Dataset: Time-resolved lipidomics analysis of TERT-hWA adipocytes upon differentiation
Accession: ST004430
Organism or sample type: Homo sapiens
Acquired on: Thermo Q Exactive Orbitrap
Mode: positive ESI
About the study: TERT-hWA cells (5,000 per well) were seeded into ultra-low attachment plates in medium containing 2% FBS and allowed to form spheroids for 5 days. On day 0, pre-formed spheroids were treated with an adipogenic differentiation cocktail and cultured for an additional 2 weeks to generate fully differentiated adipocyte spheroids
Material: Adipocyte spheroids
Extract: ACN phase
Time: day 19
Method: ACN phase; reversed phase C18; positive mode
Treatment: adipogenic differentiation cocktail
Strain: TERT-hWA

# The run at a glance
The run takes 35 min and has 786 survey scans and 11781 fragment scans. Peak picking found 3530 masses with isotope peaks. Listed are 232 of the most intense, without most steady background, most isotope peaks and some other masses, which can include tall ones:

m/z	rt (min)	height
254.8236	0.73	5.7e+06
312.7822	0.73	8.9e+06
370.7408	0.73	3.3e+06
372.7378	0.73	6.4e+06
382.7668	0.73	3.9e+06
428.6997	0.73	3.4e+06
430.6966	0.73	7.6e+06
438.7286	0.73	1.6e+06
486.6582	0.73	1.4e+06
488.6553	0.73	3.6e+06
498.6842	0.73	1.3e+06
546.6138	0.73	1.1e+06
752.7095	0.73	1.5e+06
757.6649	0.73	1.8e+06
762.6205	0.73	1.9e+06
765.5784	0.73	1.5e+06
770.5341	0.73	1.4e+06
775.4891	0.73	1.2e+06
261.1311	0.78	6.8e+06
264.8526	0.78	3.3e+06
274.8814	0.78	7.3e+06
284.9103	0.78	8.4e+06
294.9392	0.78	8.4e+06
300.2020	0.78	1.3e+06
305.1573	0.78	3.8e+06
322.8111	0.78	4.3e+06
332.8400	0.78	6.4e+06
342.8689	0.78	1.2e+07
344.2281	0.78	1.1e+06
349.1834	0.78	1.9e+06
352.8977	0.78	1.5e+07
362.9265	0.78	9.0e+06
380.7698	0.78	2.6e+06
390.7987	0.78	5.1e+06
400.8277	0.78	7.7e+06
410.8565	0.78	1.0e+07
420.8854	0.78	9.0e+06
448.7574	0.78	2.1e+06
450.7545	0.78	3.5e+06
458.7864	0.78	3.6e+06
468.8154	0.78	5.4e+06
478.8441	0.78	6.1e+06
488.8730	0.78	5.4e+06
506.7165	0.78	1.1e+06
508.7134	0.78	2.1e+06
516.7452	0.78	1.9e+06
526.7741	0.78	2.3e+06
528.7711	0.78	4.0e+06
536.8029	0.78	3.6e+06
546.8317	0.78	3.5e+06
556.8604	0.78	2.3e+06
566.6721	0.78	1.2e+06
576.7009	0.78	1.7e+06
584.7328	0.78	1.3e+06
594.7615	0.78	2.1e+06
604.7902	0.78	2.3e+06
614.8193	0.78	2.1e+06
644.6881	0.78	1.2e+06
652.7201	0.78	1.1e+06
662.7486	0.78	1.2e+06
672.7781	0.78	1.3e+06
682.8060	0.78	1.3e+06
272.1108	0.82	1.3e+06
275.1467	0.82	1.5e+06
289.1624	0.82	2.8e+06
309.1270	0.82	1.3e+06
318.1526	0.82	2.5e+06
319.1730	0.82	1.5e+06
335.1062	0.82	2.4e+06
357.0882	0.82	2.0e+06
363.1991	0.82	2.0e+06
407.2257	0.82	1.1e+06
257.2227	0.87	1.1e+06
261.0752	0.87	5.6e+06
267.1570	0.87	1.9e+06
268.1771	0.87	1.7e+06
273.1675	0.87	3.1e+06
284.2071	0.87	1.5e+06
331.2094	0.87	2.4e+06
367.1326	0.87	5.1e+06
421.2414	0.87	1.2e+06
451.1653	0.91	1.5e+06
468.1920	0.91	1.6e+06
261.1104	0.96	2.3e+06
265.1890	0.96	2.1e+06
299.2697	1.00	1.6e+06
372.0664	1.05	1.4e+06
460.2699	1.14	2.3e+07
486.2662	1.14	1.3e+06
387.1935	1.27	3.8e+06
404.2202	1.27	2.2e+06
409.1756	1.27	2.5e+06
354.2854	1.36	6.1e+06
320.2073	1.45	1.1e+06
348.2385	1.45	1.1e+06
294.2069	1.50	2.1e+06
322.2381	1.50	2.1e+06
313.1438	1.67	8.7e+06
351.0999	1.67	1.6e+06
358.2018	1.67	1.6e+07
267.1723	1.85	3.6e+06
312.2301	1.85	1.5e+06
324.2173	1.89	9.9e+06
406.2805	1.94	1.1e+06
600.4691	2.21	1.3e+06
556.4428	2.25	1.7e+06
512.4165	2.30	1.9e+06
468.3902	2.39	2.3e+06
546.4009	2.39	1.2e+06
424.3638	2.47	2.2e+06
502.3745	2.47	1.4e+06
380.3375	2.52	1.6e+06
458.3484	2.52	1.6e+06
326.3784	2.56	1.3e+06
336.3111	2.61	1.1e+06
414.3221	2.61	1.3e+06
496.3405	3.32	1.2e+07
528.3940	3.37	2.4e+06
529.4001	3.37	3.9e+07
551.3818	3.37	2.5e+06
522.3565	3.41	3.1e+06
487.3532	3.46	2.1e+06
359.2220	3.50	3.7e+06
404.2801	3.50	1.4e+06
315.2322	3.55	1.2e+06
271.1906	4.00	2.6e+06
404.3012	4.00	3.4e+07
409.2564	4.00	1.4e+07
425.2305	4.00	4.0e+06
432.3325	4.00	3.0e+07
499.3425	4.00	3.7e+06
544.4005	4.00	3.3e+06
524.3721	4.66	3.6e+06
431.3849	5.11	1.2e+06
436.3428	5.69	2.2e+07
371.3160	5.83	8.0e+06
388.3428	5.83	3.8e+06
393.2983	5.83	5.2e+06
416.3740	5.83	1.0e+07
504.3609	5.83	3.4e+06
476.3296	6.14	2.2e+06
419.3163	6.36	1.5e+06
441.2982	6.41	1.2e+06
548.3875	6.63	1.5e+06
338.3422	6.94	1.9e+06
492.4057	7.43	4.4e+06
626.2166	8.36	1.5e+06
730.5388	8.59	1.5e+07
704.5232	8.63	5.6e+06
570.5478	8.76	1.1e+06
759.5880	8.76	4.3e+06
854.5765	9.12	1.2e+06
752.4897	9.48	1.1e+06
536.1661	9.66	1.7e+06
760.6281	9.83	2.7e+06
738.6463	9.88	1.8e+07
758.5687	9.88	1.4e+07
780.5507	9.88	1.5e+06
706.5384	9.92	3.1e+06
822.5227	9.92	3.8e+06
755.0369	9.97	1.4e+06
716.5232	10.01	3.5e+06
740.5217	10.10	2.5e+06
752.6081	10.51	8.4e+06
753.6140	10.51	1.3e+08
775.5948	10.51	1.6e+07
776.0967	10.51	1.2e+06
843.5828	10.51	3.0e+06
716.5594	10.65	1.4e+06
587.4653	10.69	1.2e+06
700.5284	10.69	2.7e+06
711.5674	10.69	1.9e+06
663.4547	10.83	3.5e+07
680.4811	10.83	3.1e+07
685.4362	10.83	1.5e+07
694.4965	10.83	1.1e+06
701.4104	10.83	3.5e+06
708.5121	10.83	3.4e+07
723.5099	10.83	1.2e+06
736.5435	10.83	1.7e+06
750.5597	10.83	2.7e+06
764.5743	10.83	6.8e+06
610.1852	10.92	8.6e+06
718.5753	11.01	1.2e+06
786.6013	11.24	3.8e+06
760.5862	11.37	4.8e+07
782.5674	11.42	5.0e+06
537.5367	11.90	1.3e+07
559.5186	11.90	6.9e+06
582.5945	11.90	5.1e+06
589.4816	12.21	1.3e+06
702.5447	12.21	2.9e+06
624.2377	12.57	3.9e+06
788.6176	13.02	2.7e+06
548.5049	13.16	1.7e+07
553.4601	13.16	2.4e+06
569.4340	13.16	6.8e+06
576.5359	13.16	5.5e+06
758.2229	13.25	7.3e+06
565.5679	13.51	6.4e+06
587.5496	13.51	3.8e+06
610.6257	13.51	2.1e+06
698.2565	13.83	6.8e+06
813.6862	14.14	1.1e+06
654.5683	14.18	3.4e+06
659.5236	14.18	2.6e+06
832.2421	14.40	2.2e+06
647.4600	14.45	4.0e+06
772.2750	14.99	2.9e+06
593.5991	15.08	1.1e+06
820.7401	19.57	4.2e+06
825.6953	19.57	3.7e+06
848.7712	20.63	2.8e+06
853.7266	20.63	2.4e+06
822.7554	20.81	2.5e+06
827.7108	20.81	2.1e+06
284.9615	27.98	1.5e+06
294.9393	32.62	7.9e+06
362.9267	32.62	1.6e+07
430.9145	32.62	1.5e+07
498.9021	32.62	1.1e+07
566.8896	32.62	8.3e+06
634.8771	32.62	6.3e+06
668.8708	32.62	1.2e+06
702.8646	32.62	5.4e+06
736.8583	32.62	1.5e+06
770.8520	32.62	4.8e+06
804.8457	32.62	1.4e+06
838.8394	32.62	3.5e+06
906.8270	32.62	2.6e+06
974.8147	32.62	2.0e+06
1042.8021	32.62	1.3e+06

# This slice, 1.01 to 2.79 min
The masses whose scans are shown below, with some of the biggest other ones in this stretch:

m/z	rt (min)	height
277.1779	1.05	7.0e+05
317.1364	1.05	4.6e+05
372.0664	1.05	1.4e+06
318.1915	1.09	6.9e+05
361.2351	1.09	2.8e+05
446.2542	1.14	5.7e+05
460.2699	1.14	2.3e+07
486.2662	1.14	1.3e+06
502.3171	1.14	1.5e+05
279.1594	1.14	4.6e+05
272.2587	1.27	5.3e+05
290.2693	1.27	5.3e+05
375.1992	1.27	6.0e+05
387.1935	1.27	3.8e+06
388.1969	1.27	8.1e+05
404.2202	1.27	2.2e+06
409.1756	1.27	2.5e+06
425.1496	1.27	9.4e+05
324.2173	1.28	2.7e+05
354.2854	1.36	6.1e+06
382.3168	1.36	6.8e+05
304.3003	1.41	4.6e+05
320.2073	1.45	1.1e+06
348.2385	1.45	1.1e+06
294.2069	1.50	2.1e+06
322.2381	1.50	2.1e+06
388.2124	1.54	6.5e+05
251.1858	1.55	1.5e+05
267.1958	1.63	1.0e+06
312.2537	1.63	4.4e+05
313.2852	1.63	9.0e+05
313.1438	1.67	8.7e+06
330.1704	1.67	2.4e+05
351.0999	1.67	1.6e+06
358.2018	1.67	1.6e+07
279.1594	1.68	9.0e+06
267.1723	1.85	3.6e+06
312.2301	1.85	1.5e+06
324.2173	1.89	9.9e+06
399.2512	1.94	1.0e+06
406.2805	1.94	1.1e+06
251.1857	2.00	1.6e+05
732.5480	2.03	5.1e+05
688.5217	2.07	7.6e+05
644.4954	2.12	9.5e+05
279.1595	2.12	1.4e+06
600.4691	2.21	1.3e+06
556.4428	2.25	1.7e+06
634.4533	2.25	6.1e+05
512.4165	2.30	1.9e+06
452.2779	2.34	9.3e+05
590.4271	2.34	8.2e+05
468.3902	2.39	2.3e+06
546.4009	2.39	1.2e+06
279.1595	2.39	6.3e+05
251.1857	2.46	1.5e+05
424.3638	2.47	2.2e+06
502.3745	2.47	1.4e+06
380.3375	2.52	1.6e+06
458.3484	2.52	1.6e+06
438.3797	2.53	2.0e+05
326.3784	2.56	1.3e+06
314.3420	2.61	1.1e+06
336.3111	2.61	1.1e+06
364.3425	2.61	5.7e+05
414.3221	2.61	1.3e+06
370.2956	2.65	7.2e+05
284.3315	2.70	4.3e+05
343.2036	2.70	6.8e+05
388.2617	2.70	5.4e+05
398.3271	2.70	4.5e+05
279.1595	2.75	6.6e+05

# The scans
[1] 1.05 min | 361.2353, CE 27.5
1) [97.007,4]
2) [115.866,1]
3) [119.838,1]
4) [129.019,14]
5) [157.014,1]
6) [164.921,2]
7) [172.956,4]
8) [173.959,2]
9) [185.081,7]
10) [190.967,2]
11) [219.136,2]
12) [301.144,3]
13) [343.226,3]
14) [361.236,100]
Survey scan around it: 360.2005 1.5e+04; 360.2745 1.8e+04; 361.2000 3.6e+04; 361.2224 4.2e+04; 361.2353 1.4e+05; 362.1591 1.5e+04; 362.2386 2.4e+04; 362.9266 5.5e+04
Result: The ion is C20H34NaO4+. This ion alone may not settle the call.
Peaks:
129.019 = C5H5O4+
185.081 = C9H13O4+
219.136 = C12H20NaO2+
343.226 = C20H32NaO3+
361.236 = C20H34NaO4+ precursor

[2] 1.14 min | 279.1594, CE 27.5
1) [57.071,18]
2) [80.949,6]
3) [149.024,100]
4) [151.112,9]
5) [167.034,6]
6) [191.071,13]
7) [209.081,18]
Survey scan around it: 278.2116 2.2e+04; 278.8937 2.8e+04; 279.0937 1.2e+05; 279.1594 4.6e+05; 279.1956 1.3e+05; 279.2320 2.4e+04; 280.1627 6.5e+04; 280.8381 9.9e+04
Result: Ion C16H23O4+, likely [M+H]+ of C16H22O4; structure open. Likely class: Benzene and substituted derivatives.
Peaks:
57.071 = C4H9+
149.024 = C8H5O3+
151.112 = C10H15O+
167.034 = C8H7O4+
191.071 = C11H11O3+
209.081 = C11H13O4+
Structure candidates for C16H22O4 [M+H]+, most likely first:
2-O-pentan-2-yl 1-O-propyl benzene-1,2-dicarboxylate, CCCOC(=O)c1ccccc1C(=O)OC(C)CCC: 0.06
Dibutyl phthalate, CCCCOC(=O)c1ccccc1C(=O)OCCCC: 0.04
Diisobutyl phthalate, CC(C)COC(=O)c1ccccc1C(=O)OCC(C)C: 0.03
not listed: 0.87

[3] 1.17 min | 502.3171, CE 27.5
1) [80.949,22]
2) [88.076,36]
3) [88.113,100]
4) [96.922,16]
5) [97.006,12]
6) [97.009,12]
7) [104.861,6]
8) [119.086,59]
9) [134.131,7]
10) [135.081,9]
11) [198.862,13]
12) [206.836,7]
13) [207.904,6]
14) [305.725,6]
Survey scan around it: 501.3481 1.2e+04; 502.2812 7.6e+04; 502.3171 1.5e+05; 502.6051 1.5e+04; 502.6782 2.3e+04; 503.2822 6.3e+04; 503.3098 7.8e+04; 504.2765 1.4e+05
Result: Small ions: 135.081 C9H11O+, 119.086 C9H11+, 88.113 C5H14N+, 88.076 C4H10NO+. Candidate ion formulas, none certain: C29H44NO6+, score 0.34. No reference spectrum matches.

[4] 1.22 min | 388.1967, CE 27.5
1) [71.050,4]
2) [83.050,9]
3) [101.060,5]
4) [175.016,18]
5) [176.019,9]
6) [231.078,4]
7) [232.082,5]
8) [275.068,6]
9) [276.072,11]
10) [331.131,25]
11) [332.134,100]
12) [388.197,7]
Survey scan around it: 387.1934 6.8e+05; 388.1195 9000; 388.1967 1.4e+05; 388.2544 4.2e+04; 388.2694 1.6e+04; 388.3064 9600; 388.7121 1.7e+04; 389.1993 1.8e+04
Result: Best ion formula, uncertain: C21H27N2O5+. What was isolated is the M+1 isotope of that ion.

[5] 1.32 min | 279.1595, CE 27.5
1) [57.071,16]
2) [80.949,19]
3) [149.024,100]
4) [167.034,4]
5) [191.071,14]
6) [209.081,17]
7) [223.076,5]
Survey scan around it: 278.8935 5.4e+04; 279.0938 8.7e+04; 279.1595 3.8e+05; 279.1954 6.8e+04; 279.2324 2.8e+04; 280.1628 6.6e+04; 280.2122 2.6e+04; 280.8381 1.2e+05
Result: Ion C16H23O4+, likely [M+H]+ of C16H22O4; structure open. Likely class: Benzene and substituted derivatives.
Peaks:
57.071 = C4H9+
149.024 = C8H5O3+
167.034 = C8H7O4+
191.071 = C11H11O3+
209.081 = C11H13O4+
Structure candidates for C16H22O4 [M+H]+, most likely first:
2-O-pentan-2-yl 1-O-propyl benzene-1,2-dicarboxylate, CCCOC(=O)c1ccccc1C(=O)OC(C)CCC: 0.05
Dibutyl phthalate, CCCCOC(=O)c1ccccc1C(=O)OCCCC: 0.04
Diisobutyl phthalate, CC(C)COC(=O)c1ccccc1C(=O)OCC(C)C: 0.03
not listed: 0.88

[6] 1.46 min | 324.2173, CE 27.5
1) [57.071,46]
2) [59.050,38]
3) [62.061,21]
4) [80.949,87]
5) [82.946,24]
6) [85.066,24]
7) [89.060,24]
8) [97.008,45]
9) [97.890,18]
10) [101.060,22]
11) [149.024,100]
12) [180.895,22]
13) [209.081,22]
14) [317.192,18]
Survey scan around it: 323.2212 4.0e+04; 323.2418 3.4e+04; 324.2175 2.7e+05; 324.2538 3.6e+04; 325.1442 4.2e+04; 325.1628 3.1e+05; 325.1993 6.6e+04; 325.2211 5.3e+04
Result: The ion is C18H30NO4+.
Peaks:
57.071 = C4H9+
59.050 = C3H7O+
85.066 = C5H9O+
101.060 = C5H9O2+
149.024 = C8H5O3+
209.081 = C11H13O4+

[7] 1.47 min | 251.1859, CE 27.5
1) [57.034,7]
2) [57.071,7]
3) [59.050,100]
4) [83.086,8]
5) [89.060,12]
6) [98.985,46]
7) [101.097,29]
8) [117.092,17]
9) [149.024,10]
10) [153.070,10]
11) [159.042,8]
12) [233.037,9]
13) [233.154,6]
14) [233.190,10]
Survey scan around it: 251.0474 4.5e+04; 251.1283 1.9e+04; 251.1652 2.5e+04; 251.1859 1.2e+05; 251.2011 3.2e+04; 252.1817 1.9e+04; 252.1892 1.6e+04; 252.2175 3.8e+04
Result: Ion C12H27O5+, likely [M+H]+ of C12H26O5; structure open. Likely class: Organooxygen compounds.
Peaks:
57.034 = C3H5O+
57.071 = C4H9+
59.050 = C3H7O+
83.086 = C6H11+
89.060 = C4H9O2+
101.097 = C6H13O+
117.092 = C6H13O2+
Structure candidates for C12H26O5 [M+H]+, most likely first:
Tetrapropylene glycol, CC(O)COC(C)COC(C)COC(C)CO: 0.31
1-[2-[2-(2-hydroxypropoxy)propoxy]propoxy]propan-2-ol, CC(O)COCC(C)OCC(C)OCC(C)O: 0.06
3-[3-[3-(3-hydroxypropoxy)propoxy]propoxy]propan-1-ol, OCCCOCCCOCCCOCCCO: 0.05
CC(O)COC(C)COCC(C)OCC(C)O: 0.03
not listed: 0.55

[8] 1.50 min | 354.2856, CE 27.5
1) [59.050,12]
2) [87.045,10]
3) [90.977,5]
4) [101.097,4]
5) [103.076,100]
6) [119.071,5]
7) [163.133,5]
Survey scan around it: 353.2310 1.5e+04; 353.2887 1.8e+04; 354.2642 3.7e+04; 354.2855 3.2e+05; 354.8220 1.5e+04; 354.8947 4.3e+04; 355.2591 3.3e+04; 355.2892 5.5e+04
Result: Ion C17H40NO6+, likely [M+NH4]+ of C17H36O6; structure open. Likely class: Organooxygen compounds.
Peaks:
59.050 = C3H7O+
87.045 = C4H7O2+
101.097 = C6H13O+
103.076 = C5H11O2+
119.071 = C5H11O3+
163.133 = C8H19O3+
Structure candidates for C17H36O6 [M+NH4]+, most likely first:
CCCCOCCOCCOCOCCOCCOCCCC: 0.32
not listed: 0.68

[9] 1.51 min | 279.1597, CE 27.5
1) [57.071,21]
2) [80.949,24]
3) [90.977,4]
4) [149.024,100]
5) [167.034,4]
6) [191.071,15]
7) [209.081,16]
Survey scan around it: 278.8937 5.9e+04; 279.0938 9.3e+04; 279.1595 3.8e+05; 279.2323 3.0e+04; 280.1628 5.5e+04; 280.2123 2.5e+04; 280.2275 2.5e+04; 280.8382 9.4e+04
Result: Ion C16H23O4+, likely [M+H]+ of C16H22O4; structure open. Likely class: Benzene and substituted derivatives.
Peaks:
57.071 = C4H9+
149.024 = C8H5O3+
167.034 = C8H7O4+
191.071 = C11H11O3+
209.081 = C11H13O4+
Structure candidates for C16H22O4 [M+H]+, most likely first:
2-O-pentan-2-yl 1-O-propyl benzene-1,2-dicarboxylate, CCCOC(=O)c1ccccc1C(=O)OC(C)CCC: 0.06
Dibutyl phthalate, CCCCOC(=O)c1ccccc1C(=O)OCCCC: 0.04
Diisobutyl phthalate, CC(C)COC(=O)c1ccccc1C(=O)OCC(C)C: 0.03
not listed: 0.87

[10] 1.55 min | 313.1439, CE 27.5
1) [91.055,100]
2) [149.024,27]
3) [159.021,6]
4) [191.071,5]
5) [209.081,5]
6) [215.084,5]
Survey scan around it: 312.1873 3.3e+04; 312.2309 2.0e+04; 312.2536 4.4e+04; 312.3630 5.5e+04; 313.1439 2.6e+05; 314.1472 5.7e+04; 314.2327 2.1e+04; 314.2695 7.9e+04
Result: The ion is C19H21O4+. Likely class: Benzene and substituted derivatives. Possibly formed in the source.
Peaks:
91.055 = C7H7+
149.024 = C8H5O3+
191.071 = C11H11O3+
209.081 = C11H13O4+

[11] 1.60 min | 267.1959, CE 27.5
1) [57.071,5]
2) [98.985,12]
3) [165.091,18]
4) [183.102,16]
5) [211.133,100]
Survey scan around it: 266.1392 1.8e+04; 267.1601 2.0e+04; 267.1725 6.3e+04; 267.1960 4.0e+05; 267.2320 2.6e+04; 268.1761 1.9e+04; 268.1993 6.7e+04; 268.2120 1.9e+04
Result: The ion is C16H27O3+.
Peaks:
57.071 = C4H9+
165.091 = C10H13O2+
183.102 = C10H15O3+
211.133 = C12H19O3+

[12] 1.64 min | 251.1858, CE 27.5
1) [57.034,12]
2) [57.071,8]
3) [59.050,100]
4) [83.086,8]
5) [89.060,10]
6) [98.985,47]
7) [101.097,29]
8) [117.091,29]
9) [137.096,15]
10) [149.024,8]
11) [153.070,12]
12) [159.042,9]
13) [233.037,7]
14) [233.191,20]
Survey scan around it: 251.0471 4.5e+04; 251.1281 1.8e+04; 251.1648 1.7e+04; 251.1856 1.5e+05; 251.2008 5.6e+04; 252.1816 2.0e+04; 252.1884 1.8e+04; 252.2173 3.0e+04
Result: Ion C12H27O5+, likely [M+H]+ of C12H26O5; structure open. Likely class: Organooxygen compounds.
Peaks:
57.034 = C3H5O+
57.071 = C4H9+
59.050 = C3H7O+
83.086 = C6H11+
89.060 = C4H9O2+
101.097 = C6H13O+
117.091 = C6H13O2+
137.096 = C9H13O+
Structure candidates for C12H26O5 [M+H]+, most likely first:
Tetrapropylene glycol, CC(O)COC(C)COC(C)COC(C)CO: 0.31
1-[2-[2-(2-hydroxypropoxy)propoxy]propoxy]propan-2-ol, CC(O)COCC(C)OCC(C)OCC(C)O: 0.06
3-[3-[3-(3-hydroxypropoxy)propoxy]propoxy]propan-1-ol, OCCCOCCCOCCCOCCCO: 0.05
CC(O)COC(C)COCC(C)OCC(C)O: 0.03
not listed: 0.55

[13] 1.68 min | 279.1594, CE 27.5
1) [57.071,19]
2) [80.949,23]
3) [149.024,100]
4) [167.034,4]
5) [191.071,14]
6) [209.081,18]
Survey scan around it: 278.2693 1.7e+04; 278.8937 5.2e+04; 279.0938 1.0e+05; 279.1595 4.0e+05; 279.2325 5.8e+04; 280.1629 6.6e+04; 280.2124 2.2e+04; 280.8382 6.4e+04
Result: Ion C16H23O4+, likely [M+H]+ of C16H22O4; structure open. Likely class: Benzene and substituted derivatives.
Peaks:
57.071 = C4H9+
149.024 = C8H5O3+
167.034 = C8H7O4+
191.071 = C11H11O3+
209.081 = C11H13O4+
Structure candidates for C16H22O4 [M+H]+, most likely first:
2-O-pentan-2-yl 1-O-propyl benzene-1,2-dicarboxylate, CCCOC(=O)c1ccccc1C(=O)OC(C)CCC: 0.06
Dibutyl phthalate, CCCCOC(=O)c1ccccc1C(=O)OCCCC: 0.04
Diisobutyl phthalate, CC(C)COC(=O)c1ccccc1C(=O)OCC(C)C: 0.03
not listed: 0.87

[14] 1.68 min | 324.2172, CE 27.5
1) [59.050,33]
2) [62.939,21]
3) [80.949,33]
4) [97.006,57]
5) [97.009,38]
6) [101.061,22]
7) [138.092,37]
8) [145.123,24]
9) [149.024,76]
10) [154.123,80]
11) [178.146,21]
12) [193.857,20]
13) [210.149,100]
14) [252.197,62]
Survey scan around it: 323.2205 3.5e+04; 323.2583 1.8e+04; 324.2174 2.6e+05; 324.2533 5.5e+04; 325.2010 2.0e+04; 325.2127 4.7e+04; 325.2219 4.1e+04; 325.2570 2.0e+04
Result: The ion is C18H30NO4+.
Peaks:
59.050 = C3H7O+
101.061 = C5H9O2+
138.092 = C8H12NO+
145.123 = C8H17O2+
149.024 = C8H5O3+
154.123 = C9H16NO+
210.149 = C12H20NO2+
252.197 = C15H26NO2+
Structure candidates, most likely first:
Dipentyl phthalate, CCCCCOC(=O)c1ccccc1C(=O)OCCCCC as [M+NH4]+: 0.23
O=C(O)CC1(CNC(=O)OC2C=CCCCCC2)CCCCC1 as [M+H]+ (in silico): 0.03
not listed: 0.74

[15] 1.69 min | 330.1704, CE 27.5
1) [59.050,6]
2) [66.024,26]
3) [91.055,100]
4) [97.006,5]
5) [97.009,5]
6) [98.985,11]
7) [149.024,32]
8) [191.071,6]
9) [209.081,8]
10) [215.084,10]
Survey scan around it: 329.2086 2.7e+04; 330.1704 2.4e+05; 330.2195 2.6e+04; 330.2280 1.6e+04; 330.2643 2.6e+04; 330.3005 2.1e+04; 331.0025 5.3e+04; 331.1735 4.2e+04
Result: Comes out with scan 10, and the two masses fit one molecule, C19H20O4, as [M+H]+ there and [M+NH4]+ here. Likely Benzyl butyl phthalate, CCCCOC(=O)c1ccccc1C(=O)OCc1ccccc1 or a close isomer (C19H20O4, [M+NH4]+). Likely class: Benzene and substituted derivatives.
Peaks:
59.050 = C3H7O+
91.055 = C7H7+
149.024 = C8H5O3+
191.071 = C11H11O3+
209.081 = C11H13O4+

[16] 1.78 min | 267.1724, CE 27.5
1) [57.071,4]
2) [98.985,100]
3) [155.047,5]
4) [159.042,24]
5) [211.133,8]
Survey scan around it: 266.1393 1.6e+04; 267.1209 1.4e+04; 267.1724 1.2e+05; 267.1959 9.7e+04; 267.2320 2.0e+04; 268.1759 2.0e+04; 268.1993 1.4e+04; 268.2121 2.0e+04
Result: Neutral formula C12H27O4P ([M+H]+); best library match Tributyl phosphate, SMILES CCCCOP(=O)(OCCCC)OCCCC. (Organic acids and derivatives > Organic phosphoric acids and derivatives).
Peaks:
57.071 = C4H9+
98.985 = H4O4P+
155.047 = C4H12O4P+

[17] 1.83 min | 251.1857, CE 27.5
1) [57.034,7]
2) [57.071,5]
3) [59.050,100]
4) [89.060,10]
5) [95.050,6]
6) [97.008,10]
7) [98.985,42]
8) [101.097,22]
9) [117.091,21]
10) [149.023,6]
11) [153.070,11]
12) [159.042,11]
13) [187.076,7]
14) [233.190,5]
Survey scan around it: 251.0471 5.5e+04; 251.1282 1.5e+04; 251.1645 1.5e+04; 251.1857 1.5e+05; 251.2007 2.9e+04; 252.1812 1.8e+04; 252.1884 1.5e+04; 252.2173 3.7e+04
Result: Ion C12H27O5+, likely [M+H]+ of C12H26O5; structure open. Likely class: Organooxygen compounds.
Peaks:
57.034 = C3H5O+
57.071 = C4H9+
59.050 = C3H7O+
89.060 = C4H9O2+
95.050 = C6H7O+
101.097 = C6H13O+
117.091 = C6H13O2+
Structure candidates for C12H26O5 [M+H]+, most likely first:
Tetrapropylene glycol, CC(O)COC(C)COC(C)COC(C)CO: 0.31
1-[2-[2-(2-hydroxypropoxy)propoxy]propoxy]propan-2-ol, CC(O)COCC(C)OCC(C)OCC(C)O: 0.06
3-[3-[3-(3-hydroxypropoxy)propoxy]propoxy]propan-1-ol, OCCCOCCCOCCCOCCCO: 0.05
CC(O)COC(C)COCC(C)OCC(C)O: 0.03
not listed: 0.55

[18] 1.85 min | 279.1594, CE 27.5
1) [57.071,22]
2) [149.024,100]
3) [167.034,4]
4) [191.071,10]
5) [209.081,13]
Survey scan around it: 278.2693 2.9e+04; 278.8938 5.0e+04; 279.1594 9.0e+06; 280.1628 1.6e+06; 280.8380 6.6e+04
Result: Ion C16H23O4+, likely [M+H]+ of C16H22O4; structure open. Likely class: Benzene and substituted derivatives.
Peaks:
57.071 = C4H9+
149.024 = C8H5O3+
167.034 = C8H7O4+
191.071 = C11H11O3+
209.081 = C11H13O4+
Structure candidates for C16H22O4 [M+H]+, most likely first:
2-O-pentan-2-yl 1-O-propyl benzene-1,2-dicarboxylate, CCCOC(=O)c1ccccc1C(=O)OC(C)CCC: 0.06
Dibutyl phthalate, CCCCOC(=O)c1ccccc1C(=O)OCCCC: 0.04
Diisobutyl phthalate, CC(C)COC(=O)c1ccccc1C(=O)OCC(C)C: 0.03
not listed: 0.87

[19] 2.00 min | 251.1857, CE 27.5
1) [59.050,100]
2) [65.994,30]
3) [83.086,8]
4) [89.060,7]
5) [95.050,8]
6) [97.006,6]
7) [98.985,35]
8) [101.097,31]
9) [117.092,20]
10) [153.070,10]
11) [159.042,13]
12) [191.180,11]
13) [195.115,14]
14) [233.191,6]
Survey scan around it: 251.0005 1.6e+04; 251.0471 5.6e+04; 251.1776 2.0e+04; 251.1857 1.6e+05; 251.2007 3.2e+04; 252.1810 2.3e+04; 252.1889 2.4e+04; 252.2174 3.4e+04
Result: Ion C12H27O5+, likely [M+H]+ of C12H26O5; structure open.
Peaks:
59.050 = C3H7O+
83.086 = C6H11+
89.060 = C4H9O2+
95.050 = C6H7O+
101.097 = C6H13O+
117.092 = C6H13O2+
Structure candidates for C12H26O5 [M+H]+, most likely first:
Tetrapropylene glycol, CC(O)COC(C)COC(C)COC(C)CO: 0.31
1-[2-[2-(2-hydroxypropoxy)propoxy]propoxy]propan-2-ol, CC(O)COCC(C)OCC(C)OCC(C)O: 0.06
3-[3-[3-(3-hydroxypropoxy)propoxy]propoxy]propan-1-ol, OCCCOCCCOCCCOCCCO: 0.05
CC(O)COC(C)COCC(C)OCC(C)O: 0.03
not listed: 0.55

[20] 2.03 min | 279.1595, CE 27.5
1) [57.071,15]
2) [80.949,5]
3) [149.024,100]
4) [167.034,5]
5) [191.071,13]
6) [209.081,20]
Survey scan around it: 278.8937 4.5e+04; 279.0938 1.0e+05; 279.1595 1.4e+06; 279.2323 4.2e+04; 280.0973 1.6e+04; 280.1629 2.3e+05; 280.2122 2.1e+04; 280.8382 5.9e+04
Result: Ion C16H23O4+, likely [M+H]+ of C16H22O4; structure open. Likely class: Benzene and substituted derivatives.
Peaks:
57.071 = C4H9+
149.024 = C8H5O3+
167.034 = C8H7O4+
191.071 = C11H11O3+
209.081 = C11H13O4+
Structure candidates for C16H22O4 [M+H]+, most likely first:
2-O-pentan-2-yl 1-O-propyl benzene-1,2-dicarboxylate, CCCOC(=O)c1ccccc1C(=O)OC(C)CCC: 0.06
Dibutyl phthalate, CCCCOC(=O)c1ccccc1C(=O)OCCCC: 0.04
Diisobutyl phthalate, CC(C)COC(=O)c1ccccc1C(=O)OCC(C)C: 0.03
not listed: 0.87

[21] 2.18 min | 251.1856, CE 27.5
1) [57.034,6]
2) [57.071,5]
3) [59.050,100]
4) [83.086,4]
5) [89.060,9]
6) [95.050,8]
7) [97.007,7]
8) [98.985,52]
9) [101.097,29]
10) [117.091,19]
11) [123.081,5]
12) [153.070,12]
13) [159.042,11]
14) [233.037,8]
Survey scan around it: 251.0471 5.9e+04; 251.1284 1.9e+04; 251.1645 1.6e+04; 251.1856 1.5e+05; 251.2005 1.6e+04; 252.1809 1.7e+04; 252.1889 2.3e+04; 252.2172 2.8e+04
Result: Ion C12H27O5+, likely [M+H]+ of C12H26O5; structure open. Likely class: Organooxygen compounds.
Peaks:
57.034 = C3H5O+
57.071 = C4H9+
59.050 = C3H7O+
83.086 = C6H11+
89.060 = C4H9O2+
95.050 = C6H7O+
101.097 = C6H13O+
117.091 = C6H13O2+
123.081 = C8H11O+
Structure candidates for C12H26O5 [M+H]+, most likely first:
Tetrapropylene glycol, CC(O)COC(C)COC(C)COC(C)CO: 0.31
1-[2-[2-(2-hydroxypropoxy)propoxy]propoxy]propan-2-ol, CC(O)COCC(C)OCC(C)OCC(C)O: 0.06
3-[3-[3-(3-hydroxypropoxy)propoxy]propoxy]propan-1-ol, OCCCOCCCOCCCOCCCO: 0.05
CC(O)COC(C)COCC(C)OCC(C)O: 0.03
not listed: 0.55

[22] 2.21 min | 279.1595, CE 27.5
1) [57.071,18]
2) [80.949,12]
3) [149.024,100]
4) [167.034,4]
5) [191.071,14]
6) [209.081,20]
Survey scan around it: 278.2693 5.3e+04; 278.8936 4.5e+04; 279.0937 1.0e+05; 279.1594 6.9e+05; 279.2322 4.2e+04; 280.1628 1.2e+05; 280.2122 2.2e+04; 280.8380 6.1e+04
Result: Ion C16H23O4+, likely [M+H]+ of C16H22O4; structure open. Likely class: Benzene and substituted derivatives.
Peaks:
57.071 = C4H9+
149.024 = C8H5O3+
167.034 = C8H7O4+
191.071 = C11H11O3+
209.081 = C11H13O4+
Structure candidates for C16H22O4 [M+H]+, most likely first:
2-O-pentan-2-yl 1-O-propyl benzene-1,2-dicarboxylate, CCCOC(=O)c1ccccc1C(=O)OC(C)CCC: 0.06
Dibutyl phthalate, CCCCOC(=O)c1ccccc1C(=O)OCCCC: 0.04
Diisobutyl phthalate, CC(C)COC(=O)c1ccccc1C(=O)OCC(C)C: 0.03
not listed: 0.87

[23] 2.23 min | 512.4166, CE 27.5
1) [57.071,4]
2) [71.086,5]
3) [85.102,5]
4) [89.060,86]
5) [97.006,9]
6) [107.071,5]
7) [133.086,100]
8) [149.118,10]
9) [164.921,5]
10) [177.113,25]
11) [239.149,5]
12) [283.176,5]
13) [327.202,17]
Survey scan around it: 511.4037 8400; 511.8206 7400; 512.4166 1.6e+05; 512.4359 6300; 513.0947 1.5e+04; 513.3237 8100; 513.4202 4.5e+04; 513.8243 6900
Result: Ion C26H58NO8+, likely [M+NH4]+ of C26H54O8; structure open. Likely class: Organooxygen compounds.
Peaks:
57.071 = C4H9+
71.086 = C5H11+
85.102 = C6H13+
89.060 = C4H9O2+
107.071 = C4H11O3+
133.086 = C6H13O3+
149.118 = C7H17O3+
177.113 = C8H17O4+
239.149 = C10H23O6+
283.176 = C12H27O7+
327.202 = C14H31O8+
Structure candidates for C26H54O8 [M+NH4]+, most likely first:
Dodecylheptaglycol, CCCCCCCCCCCCOCCOCCOCCOCCOCCOCCOCCO: 0.32
CCCCCCCCCCC(C)OCCOCCOCCOCCOCCOCCOCCO (in silico): 0.04
not listed: 0.64

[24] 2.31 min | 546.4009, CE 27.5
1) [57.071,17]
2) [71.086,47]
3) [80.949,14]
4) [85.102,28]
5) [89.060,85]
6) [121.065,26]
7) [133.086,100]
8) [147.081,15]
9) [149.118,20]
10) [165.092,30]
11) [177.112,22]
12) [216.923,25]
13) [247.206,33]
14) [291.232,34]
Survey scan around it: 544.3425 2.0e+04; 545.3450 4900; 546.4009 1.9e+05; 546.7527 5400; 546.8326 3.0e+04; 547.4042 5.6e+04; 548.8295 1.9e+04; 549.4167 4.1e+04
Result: Ion C29H56NO8+, likely [M+NH4]+ of C29H52O8; structure open. Likely class: Phenol ethers.
Peaks:
57.071 = C4H9+
71.086 = C5H11+
85.102 = C6H13+
121.065 = C8H9O+
147.081 = C10H11O+
149.118 = C7H17O3+
165.092 = C10H13O2+
247.206 = C17H27O+
291.232 = C19H31O2+
Structure candidates for C29H52O8 [M+NH4]+, most likely first:
CCCCCCCCCc1ccc(OCCOCCOCCOCCOCCOCCOCCO)cc1: 0.49
CCCCCCC(C)(C)c1ccc(OCCOCCOCCOCCOCCOCCOCCO)cc1: 0.06
CCC(C)CCC(CC)c1ccc(OCCOCCOCCOCCOCCOCCOCCO)cc1: 0.05
CC(C)CCCCCCc1ccc(OCCOCCOCCOCCOCCOCCOCCO)cc1: 0.03
not listed: 0.37

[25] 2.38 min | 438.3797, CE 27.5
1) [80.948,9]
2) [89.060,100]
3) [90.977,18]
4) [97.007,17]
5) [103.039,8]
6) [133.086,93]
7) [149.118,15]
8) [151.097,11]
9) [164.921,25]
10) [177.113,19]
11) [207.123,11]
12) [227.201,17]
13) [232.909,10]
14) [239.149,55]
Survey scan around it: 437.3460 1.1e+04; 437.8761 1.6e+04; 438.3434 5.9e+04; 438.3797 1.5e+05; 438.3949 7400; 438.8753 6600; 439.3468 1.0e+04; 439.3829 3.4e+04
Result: Ion C23H52NO6+, likely [M+NH4]+ of C23H48O6; structure open. Likely class: Organooxygen compounds.
Peaks:
103.039 = C4H7O3+
149.118 = C7H17O3+
151.097 = C6H15O4+
207.123 = C9H19O5+
227.201 = C14H27O2+
239.149 = C10H23O6+
Structure candidates for C23H48O6 [M+NH4]+, most likely first:
2-[2-[2-[2-(2-tridecoxyethoxy)ethoxy]ethoxy]ethoxy]ethanol, CCCCCCCCCCCCCOCCOCCOCCOCCOCCO: 0.31
CCCCCCCCCCCC(C)OCCOCCOCCOCCOCCO (in silico): 0.05
not listed: 0.64

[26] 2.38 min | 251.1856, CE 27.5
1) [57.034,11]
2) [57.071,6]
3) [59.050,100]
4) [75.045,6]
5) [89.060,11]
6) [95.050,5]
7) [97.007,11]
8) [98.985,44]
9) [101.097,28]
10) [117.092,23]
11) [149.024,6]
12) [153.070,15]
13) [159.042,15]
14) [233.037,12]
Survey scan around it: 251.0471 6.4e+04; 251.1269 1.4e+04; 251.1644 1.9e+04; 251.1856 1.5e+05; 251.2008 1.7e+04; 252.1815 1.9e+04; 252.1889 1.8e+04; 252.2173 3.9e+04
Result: Ion C12H27O5+, likely [M+H]+ of C12H26O5; structure open. Likely class: Organooxygen compounds.
Peaks:
57.034 = C3H5O+
57.071 = C4H9+
59.050 = C3H7O+
75.045 = C3H7O2+
89.060 = C4H9O2+
95.050 = C6H7O+
101.097 = C6H13O+
117.092 = C6H13O2+
Structure candidates for C12H26O5 [M+H]+, most likely first:
Tetrapropylene glycol, CC(O)COC(C)COC(C)COC(C)CO: 0.31
1-[2-[2-(2-hydroxypropoxy)propoxy]propoxy]propan-2-ol, CC(O)COCC(C)OCC(C)OCC(C)O: 0.06
3-[3-[3-(3-hydroxypropoxy)propoxy]propoxy]propan-1-ol, OCCCOCCCOCCCOCCCO: 0.05
CC(O)COC(C)COCC(C)OCC(C)O: 0.03
not listed: 0.55

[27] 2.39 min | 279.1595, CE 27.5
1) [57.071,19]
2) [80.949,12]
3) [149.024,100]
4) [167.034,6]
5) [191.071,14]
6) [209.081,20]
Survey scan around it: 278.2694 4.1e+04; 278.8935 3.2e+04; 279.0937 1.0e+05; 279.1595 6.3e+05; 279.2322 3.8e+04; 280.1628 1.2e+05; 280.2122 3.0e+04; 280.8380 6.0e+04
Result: Ion C16H23O4+, likely [M+H]+ of C16H22O4; structure open. Likely class: Benzene and substituted derivatives.
Peaks:
57.071 = C4H9+
149.024 = C8H5O3+
167.034 = C8H7O4+
191.071 = C11H11O3+
209.081 = C11H13O4+
Structure candidates for C16H22O4 [M+H]+, most likely first:
2-O-pentan-2-yl 1-O-propyl benzene-1,2-dicarboxylate, CCCOC(=O)c1ccccc1C(=O)OC(C)CCC: 0.06
Dibutyl phthalate, CCCCOC(=O)c1ccccc1C(=O)OCCCC: 0.04
Diisobutyl phthalate, CC(C)COC(=O)c1ccccc1C(=O)OCC(C)C: 0.03
not listed: 0.87

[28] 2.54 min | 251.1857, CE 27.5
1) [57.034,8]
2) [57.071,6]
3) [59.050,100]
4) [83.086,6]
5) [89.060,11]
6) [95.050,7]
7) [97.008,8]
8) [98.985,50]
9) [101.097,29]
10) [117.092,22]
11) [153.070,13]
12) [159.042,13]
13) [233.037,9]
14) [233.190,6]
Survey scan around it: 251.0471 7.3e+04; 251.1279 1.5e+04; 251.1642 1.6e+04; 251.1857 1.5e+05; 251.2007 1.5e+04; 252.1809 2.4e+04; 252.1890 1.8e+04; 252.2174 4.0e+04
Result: Ion C12H27O5+, likely [M+H]+ of C12H26O5; structure open. Likely class: Organooxygen compounds.
Peaks:
57.034 = C3H5O+
57.071 = C4H9+
59.050 = C3H7O+
83.086 = C6H11+
89.060 = C4H9O2+
95.050 = C6H7O+
101.097 = C6H13O+
117.092 = C6H13O2+
Structure candidates for C12H26O5 [M+H]+, most likely first:
Tetrapropylene glycol, CC(O)COC(C)COC(C)COC(C)CO: 0.31
1-[2-[2-(2-hydroxypropoxy)propoxy]propoxy]propan-2-ol, CC(O)COCC(C)OCC(C)OCC(C)O: 0.06
3-[3-[3-(3-hydroxypropoxy)propoxy]propoxy]propan-1-ol, OCCCOCCCOCCCOCCCO: 0.05
CC(O)COC(C)COCC(C)OCC(C)O: 0.03
not listed: 0.55

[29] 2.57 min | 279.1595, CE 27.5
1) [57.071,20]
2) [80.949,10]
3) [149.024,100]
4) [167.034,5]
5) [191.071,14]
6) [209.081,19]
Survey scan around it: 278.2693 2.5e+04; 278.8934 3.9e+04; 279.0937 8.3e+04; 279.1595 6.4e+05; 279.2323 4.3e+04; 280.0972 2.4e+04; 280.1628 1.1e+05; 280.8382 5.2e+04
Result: Ion C16H23O4+, likely [M+H]+ of C16H22O4; structure open. Likely class: Benzene and substituted derivatives.
Peaks:
57.071 = C4H9+
149.024 = C8H5O3+
167.034 = C8H7O4+
191.071 = C11H11O3+
209.081 = C11H13O4+
Structure candidates for C16H22O4 [M+H]+, most likely first:
2-O-pentan-2-yl 1-O-propyl benzene-1,2-dicarboxylate, CCCOC(=O)c1ccccc1C(=O)OC(C)CCC: 0.06
Dibutyl phthalate, CCCCOC(=O)c1ccccc1C(=O)OCCCC: 0.04
Diisobutyl phthalate, CC(C)COC(=O)c1ccccc1C(=O)OCC(C)C: 0.03
not listed: 0.87

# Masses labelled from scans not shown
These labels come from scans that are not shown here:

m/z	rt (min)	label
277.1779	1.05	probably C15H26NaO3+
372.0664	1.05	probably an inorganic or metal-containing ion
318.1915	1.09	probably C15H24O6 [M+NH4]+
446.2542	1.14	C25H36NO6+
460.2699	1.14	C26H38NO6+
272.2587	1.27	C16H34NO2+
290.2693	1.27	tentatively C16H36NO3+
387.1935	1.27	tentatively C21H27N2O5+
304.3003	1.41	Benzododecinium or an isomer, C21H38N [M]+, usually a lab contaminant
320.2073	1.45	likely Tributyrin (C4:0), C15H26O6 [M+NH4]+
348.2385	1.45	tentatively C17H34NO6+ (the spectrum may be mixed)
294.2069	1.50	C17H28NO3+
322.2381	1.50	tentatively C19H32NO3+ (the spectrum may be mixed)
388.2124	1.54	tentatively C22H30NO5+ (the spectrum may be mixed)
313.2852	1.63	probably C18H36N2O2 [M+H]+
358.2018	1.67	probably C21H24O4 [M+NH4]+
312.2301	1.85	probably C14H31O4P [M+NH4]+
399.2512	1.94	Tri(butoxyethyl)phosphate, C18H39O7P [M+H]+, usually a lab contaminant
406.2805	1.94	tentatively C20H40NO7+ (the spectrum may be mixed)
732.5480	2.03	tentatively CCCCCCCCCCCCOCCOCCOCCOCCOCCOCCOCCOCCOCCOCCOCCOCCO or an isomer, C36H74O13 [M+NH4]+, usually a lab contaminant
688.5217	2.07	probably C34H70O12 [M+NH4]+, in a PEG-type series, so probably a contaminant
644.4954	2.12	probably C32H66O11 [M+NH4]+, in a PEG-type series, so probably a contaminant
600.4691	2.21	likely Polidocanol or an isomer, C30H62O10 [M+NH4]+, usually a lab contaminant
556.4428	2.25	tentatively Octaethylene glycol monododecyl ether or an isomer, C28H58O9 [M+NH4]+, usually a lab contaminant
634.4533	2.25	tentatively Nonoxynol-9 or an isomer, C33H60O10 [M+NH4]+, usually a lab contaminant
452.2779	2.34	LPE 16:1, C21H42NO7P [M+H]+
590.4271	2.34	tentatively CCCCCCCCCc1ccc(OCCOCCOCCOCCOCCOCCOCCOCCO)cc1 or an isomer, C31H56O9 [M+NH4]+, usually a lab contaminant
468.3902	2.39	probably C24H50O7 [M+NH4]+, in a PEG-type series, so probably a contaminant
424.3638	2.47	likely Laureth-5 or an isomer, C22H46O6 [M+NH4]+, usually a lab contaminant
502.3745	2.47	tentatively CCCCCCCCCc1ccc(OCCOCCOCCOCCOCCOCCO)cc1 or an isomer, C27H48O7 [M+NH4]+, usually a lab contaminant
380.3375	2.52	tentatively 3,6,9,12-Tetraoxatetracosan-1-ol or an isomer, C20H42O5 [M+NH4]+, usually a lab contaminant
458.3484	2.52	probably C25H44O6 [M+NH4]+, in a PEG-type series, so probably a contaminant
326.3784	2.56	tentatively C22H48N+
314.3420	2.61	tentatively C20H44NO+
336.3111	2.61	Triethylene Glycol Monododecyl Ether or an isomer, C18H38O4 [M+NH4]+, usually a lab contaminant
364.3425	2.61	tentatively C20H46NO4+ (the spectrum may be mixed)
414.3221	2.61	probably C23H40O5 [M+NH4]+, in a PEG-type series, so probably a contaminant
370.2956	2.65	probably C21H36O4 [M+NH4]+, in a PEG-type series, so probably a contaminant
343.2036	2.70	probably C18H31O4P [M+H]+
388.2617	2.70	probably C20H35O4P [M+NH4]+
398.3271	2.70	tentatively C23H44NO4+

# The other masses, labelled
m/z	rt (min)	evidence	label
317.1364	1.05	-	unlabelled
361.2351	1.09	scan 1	probably C20H34NaO4+
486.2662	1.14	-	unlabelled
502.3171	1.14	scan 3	unlabelled
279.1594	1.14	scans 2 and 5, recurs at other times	probably C16H22O4 [M+H]+ (perhaps background, or a peak's tail)
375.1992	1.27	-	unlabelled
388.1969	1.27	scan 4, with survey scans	probably an isotope peak of 387.1935
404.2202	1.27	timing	probably [M+NH4]+ of the molecule that gives 387.1935 (tentatively C21H26N2O5)
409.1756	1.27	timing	probably [M+Na]+ of the molecule that gives 387.1935 (tentatively C21H26N2O5)
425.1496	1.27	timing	probably [M+K]+ of the molecule that gives 387.1935 (tentatively C21H26N2O5)
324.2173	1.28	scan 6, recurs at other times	C18H30NO4+ (perhaps background, or a peak's tail)
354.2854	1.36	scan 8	probably C17H36O6 [M+NH4]+
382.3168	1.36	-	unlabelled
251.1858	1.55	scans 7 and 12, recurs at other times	probably C12H26O5 [M+H]+ (perhaps background, or a peak's tail)
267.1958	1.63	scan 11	C16H27O3+
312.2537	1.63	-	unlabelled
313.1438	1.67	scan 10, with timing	probably [M+H]+ of the molecule that gives 330.1704 (likely Benzyl butyl phthalate or an isomer), usually a lab contaminant
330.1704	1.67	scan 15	likely Benzyl butyl phthalate or an isomer, C19H20O4 [M+NH4]+, usually a lab contaminant
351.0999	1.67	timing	probably [M+K]+ of the molecule that gives 330.1704 (likely Benzyl butyl phthalate or an isomer), usually a lab contaminant
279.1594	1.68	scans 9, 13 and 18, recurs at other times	probably C16H22O4 [M+H]+ (perhaps background, or a peak's tail)
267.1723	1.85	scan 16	putatively Tributyl phosphate, C12H27O4P [M+H]+, usually a lab contaminant
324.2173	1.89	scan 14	C18H30NO4+
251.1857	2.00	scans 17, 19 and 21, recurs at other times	probably C12H26O5 [M+H]+ (perhaps background, or a peak's tail)
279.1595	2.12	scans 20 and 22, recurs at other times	probably C16H22O4 [M+H]+ (perhaps background, or a peak's tail)
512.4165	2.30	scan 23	probably C26H54O8 [M+NH4]+, in a PEG-type series, so probably a contaminant
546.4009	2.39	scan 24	probably C29H52O8 [M+NH4]+, in a PEG-type series, so probably a contaminant
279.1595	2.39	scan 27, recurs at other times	probably C16H22O4 [M+H]+ (perhaps background, or a peak's tail)
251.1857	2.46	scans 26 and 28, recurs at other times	probably C12H26O5 [M+H]+ (perhaps background, or a peak's tail)
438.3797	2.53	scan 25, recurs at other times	probably C23H48O6 [M+NH4]+ (perhaps background, or a peak's tail)
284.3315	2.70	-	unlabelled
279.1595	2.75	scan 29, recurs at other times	probably C16H22O4 [M+H]+ (perhaps background, or a peak's tail)

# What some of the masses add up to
- At 1.27 min, 4 masses probably come from one molecule, C21H26N2O5: 387.1935 [M+H]+, 409.1756 [M+Na]+, 404.2202 [M+NH4]+ and 425.1496 [M+K]+.
- At 1.67 min, 3 masses probably come from one molecule, likely Benzyl butyl phthalate or an isomer (C19H20O4), usually a lab contaminant: 330.1704 [M+NH4]+, 313.1438 [M+H]+ and 351.0999 [M+K]+.